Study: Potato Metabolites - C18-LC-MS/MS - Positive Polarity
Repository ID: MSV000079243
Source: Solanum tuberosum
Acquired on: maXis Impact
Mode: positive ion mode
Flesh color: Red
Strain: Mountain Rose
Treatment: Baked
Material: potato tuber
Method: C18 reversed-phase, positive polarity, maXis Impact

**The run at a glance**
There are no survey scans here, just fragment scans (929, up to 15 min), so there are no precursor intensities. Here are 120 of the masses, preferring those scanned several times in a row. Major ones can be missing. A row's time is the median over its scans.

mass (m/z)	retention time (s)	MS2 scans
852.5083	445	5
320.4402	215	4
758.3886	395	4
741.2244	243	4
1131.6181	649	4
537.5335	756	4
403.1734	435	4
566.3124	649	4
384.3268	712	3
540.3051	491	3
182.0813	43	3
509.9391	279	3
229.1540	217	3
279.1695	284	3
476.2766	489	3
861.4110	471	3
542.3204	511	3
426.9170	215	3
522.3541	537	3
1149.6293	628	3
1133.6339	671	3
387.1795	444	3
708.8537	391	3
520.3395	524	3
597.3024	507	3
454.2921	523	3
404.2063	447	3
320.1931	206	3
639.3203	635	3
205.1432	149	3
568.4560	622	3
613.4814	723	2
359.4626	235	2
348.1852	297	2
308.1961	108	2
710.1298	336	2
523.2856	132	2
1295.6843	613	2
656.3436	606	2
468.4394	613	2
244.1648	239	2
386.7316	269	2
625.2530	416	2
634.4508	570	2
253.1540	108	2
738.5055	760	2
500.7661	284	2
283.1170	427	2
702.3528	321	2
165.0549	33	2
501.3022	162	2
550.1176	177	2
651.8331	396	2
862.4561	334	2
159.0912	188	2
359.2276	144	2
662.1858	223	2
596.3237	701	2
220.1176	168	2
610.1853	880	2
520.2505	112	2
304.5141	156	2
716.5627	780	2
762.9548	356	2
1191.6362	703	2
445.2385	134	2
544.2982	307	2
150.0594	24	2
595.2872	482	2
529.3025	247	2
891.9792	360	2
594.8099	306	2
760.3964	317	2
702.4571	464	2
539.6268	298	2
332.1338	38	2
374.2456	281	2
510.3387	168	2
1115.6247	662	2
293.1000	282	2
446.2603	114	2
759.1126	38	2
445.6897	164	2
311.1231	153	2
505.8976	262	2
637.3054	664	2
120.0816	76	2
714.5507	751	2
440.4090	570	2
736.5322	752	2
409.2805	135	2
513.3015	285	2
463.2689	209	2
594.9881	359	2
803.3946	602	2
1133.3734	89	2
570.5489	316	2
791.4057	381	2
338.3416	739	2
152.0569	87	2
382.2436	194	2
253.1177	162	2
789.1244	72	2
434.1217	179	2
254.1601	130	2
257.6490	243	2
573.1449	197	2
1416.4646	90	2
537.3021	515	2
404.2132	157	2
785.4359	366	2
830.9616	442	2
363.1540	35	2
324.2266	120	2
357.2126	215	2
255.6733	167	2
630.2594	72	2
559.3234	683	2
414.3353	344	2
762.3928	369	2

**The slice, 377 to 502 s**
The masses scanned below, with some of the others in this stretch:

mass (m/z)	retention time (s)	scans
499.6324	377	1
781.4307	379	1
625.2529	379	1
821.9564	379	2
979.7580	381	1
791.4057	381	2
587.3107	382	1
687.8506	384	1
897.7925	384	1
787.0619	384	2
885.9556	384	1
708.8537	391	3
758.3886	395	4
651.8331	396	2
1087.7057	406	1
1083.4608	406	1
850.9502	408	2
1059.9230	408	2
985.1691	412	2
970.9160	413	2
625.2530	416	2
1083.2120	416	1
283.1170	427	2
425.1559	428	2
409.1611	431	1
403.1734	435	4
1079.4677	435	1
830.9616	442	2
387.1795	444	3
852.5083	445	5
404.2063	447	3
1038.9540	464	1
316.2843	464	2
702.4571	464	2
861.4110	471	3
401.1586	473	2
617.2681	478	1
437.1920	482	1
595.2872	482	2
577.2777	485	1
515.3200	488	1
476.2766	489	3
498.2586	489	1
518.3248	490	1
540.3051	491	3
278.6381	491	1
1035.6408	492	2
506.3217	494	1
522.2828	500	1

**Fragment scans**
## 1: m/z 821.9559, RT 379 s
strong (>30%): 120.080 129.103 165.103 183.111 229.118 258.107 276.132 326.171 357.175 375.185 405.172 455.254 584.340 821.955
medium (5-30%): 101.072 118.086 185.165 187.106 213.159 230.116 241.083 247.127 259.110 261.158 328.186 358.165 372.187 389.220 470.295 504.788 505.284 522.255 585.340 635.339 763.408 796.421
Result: Fragments with one fitting formula: 118.086 C5H12NO2+, 101.072 C4H9N2O+.

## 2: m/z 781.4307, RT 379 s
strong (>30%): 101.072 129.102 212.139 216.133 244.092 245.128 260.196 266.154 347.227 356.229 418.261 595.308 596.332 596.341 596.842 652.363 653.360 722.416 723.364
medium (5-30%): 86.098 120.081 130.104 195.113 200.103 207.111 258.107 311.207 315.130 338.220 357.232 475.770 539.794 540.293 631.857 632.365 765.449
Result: Fragments with one fitting formula: 101.072 C4H9N2O+.

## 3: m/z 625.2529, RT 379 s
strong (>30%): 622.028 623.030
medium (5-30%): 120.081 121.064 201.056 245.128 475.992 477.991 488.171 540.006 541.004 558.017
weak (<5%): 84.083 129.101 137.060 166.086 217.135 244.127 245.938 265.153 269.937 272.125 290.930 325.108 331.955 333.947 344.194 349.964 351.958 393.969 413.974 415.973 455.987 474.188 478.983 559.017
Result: Ion formula probably C36H37N2O8+. Much of the strong signal is not assigned to this ion.

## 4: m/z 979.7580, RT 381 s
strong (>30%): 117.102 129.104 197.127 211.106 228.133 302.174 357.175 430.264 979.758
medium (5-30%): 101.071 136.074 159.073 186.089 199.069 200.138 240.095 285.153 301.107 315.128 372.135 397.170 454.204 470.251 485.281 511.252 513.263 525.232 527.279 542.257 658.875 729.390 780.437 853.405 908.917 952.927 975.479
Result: Fragments with one fitting formula: 117.102 C5H13N2O+, 101.071 C4H9N2O+.

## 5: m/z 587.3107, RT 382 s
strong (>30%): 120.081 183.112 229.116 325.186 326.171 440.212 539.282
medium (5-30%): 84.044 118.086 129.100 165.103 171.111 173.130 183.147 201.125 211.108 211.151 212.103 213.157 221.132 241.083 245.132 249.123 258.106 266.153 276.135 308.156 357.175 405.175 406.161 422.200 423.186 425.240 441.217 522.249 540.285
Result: Fragments with one fitting formula: 118.086 C5H12NO2+.

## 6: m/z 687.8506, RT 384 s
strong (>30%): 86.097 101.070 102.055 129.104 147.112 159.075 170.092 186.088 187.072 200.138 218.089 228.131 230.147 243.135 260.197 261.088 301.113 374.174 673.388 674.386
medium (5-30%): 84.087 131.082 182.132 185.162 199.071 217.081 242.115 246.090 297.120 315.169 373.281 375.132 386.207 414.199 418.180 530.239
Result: Fragments with one fitting formula: 102.055 C4H8NO2+, 101.070 C4H9N2O+, 86.097 C5H12N+. Possible markers: 86.097 (leucine or isoleucine immonium).

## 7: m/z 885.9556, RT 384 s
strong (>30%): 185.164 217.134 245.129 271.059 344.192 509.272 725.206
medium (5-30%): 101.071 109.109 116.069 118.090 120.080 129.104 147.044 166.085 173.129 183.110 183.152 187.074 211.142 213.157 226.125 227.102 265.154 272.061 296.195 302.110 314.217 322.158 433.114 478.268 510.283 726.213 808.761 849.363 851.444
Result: Fragments with one fitting formula: 101.071 C4H9N2O+.

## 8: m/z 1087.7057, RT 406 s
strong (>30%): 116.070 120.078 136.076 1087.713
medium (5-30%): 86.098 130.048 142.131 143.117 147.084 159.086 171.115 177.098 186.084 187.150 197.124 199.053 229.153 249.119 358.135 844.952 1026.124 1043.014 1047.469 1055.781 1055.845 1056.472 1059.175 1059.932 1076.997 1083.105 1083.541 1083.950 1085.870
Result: Fragments with one fitting formula: 116.070 C5H10NO2+, 86.098 C5H12N+. Possible markers: 86.098 (leucine or isoleucine immonium).

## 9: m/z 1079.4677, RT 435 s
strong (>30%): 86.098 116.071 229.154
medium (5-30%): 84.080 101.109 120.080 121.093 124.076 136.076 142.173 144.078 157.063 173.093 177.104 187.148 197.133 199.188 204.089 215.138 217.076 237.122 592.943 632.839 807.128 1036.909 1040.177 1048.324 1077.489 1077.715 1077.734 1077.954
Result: Fragments with one fitting formula: 116.071 C5H10NO2+, 84.080 C5H10N+.

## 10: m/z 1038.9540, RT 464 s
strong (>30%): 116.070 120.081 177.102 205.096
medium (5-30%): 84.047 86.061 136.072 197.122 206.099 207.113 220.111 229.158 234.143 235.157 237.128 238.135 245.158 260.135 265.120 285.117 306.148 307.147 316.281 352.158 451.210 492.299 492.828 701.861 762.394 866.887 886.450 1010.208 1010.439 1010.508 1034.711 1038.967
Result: Fragments with one fitting formula: 116.070 C5H10NO2+.

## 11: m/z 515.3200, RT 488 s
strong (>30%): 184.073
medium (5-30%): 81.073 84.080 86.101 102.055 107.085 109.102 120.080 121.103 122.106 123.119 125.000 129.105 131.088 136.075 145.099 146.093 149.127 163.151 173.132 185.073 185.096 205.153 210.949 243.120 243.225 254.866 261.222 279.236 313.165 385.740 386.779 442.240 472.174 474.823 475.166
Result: Fragments with one fitting formula: 173.132 C13H17+, 109.102 C8H13+, 102.055 C4H8NO2+, 84.080 C5H10N+.

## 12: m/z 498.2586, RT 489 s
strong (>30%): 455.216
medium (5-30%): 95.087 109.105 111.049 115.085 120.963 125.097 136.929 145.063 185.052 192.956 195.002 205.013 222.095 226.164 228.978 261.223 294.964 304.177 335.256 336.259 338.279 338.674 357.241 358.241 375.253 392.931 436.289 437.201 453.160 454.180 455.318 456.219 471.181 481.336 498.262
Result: Composition C23H42NNaO7P+; not identified further. Confidence 0.94.
Assigned peaks:
- 498.262 C23H42NNaO7P+ precursor
- 455.216 C21H37NaO7P+ loss of C2H5N
- 261.223 C18H29O+
- 195.002 C3H9NaO6P+
- 125.097 C8H13O+
- 95.087 C7H11+

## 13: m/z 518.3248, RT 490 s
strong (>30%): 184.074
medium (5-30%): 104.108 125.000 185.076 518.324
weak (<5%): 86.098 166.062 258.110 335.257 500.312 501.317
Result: Level 3: LPC 18:3 | C26H48NO7P | [M+H]+. The chain is known only by its carbons and double bonds.
Assigned peaks:
- 518.324 C26H49NO7P+ precursor
- 125.000 C2H6O4P+
- 104.108 C5H14NO+

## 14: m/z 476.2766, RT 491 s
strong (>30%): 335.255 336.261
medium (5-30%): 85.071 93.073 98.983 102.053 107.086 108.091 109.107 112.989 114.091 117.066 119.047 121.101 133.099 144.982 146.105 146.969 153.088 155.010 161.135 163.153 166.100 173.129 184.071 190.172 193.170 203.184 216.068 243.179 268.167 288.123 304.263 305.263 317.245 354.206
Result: Ion formula probably C23H43NO7P+. Confidence 0.80. Class: Glycerophospholipids.
Assigned peaks:
- 335.255 C21H35O3+
- 317.245 C21H33O2+
- 304.263 C20H34NO+
- 268.167 C11H27NO4P+
- 155.010 C3H8O5P+
- 121.101 C9H13+
- 114.091 C6H12NO+
- 107.086 C8H11+
- 98.983 H4O4P+

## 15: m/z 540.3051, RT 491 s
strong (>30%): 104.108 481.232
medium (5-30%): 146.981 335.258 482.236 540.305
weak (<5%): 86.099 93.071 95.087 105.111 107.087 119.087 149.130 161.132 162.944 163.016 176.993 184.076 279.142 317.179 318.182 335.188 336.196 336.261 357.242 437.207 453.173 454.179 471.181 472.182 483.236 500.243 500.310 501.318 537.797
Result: Appears at about the same time as scan 13, and together they fit one molecule, C26H48NO7P, as [M+H]+ there and [M+Na]+ here. The ion is then C26H48NNaO7P+.
Assigned peaks:
- 540.305 C26H48NNaO7P+ precursor
- 481.232 C23H39NaO7P+ loss of C3H9N
- 146.981 C2H5NaO4P+
- 104.108 C5H14NO+

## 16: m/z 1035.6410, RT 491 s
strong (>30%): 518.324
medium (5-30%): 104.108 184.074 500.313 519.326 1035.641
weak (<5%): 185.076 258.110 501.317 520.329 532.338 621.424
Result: Comes out with scan 13, and the two masses fit one molecule, C26H48NO7P, as [M+H]+ there and [2M+H]+ here. That would make the ion C52H97N2O14P2+.
Assigned peaks:
- 1035.641 C52H97N2O14P2+ precursor
- 184.074 C5H15NO4P+
- 104.108 C5H14NO+

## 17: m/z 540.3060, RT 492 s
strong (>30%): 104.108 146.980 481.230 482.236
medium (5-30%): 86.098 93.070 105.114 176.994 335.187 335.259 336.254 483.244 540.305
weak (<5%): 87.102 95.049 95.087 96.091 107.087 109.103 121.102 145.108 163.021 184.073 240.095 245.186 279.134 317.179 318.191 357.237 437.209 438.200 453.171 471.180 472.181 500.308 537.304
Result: Appears at about the same time as scan 13, and together they fit one molecule, C26H48NO7P, as [M+H]+ there and [M+Na]+ here. That would make the ion C26H48NNaO7P+.
Assigned peaks:
- 540.305 C26H48NNaO7P+ precursor
- 483.244 C23H41NaO7P+ loss of C3H7N
- 481.230 C23H39NaO7P+ loss of C3H9N
- 335.259 C21H35O3+
- 146.980 C2H5NaO4P+
- 104.108 C5H14NO+
- 93.070 C7H9+

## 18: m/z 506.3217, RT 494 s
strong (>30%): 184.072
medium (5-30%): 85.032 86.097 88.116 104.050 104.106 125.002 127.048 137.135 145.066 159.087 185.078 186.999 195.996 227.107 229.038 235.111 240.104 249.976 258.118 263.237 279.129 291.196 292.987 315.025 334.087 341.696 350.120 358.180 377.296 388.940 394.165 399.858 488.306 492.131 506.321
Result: lysophosphatidylcholine; LPC 17:2; C25H48NO7P; [M+H]+. Double-bond position and branching are not determined.
Assigned peaks:
- 506.321 C25H49NO7P+ precursor
- 263.237 C18H31O+
- 227.107 C15H15O2+
- 186.999 C3H8O7P+
- 184.072 C5H15NO4P+
- 145.066 C10H9O+
- 104.106 C5H14NO+
- 104.050 C7H6N+
- 86.097 C5H12N+

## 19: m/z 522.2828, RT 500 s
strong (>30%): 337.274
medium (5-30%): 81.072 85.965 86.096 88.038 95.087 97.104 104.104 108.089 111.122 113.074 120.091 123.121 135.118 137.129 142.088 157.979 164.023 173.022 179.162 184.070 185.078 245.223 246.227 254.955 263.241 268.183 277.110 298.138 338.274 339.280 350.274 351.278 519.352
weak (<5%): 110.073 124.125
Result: Composition C24H45NO9P+; not identified further. Confidence 0.97.
Assigned peaks:
- 337.274 C21H37O3+
- 135.118 C10H15+
- 95.087 C7H11+
- 88.038 C3H6NO2+
- 86.096 C5H12N+

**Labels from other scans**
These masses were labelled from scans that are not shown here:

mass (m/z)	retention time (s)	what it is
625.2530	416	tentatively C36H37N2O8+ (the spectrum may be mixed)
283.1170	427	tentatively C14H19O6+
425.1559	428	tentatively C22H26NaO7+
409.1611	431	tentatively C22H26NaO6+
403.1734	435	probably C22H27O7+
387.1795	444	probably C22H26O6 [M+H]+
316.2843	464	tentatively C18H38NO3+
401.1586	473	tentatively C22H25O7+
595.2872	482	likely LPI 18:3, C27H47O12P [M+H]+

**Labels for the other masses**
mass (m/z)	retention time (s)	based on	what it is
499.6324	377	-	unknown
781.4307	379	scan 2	unknown
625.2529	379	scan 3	tentatively C36H37N2O8+ (the spectrum may be mixed)
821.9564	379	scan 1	unknown
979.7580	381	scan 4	unknown
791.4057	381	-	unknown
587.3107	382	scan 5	unknown
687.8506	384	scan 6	unknown
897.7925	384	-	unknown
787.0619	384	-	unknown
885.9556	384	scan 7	unknown
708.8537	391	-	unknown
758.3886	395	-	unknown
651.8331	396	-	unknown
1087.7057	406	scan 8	unknown
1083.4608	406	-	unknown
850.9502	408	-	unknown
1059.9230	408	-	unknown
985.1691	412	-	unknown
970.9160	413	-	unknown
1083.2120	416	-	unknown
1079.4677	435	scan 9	unknown
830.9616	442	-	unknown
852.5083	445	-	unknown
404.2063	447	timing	probably [M+NH4]+ of the molecule that gives 387.1795 (C22H26O6)
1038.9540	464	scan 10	unknown
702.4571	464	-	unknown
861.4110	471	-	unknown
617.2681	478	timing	probably [M+Na]+ of the molecule that gives 595.2872 (likely LPI 18:3)
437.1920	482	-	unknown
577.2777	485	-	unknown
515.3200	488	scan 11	unknown
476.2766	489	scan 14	tentatively C23H43NO7P+
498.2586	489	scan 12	C23H42NNaO7P+
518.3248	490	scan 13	LPC 18:3, C26H48NO7P [M+H]+
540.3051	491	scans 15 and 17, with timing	probably [M+Na]+ of the molecule that gives 518.3248 (LPC 18:3)
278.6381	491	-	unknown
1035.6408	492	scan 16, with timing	probably [2M+H]+ of the molecule that gives 518.3248 (LPC 18:3)
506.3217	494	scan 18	LPC 17:2, C25H48NO7P [M+H]+
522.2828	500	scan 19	C24H45NO9P+

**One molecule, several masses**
- At 444 s, 2 masses probably come from one molecule, C22H26O6: 387.1795 [M+H]+ and 404.2063 [M+NH4]+.
- At 482 s, 2 masses probably come from one molecule, likely LPI 18:3 (C27H47O12P): 595.2872 [M+H]+ and 617.2681 [M+Na]+.
- At 490 s, 3 masses probably come from one molecule, LPC 18:3 (C26H48NO7P): 518.3248 [M+H]+, 540.3051 [M+Na]+ and 1035.6408 [2M+H]+.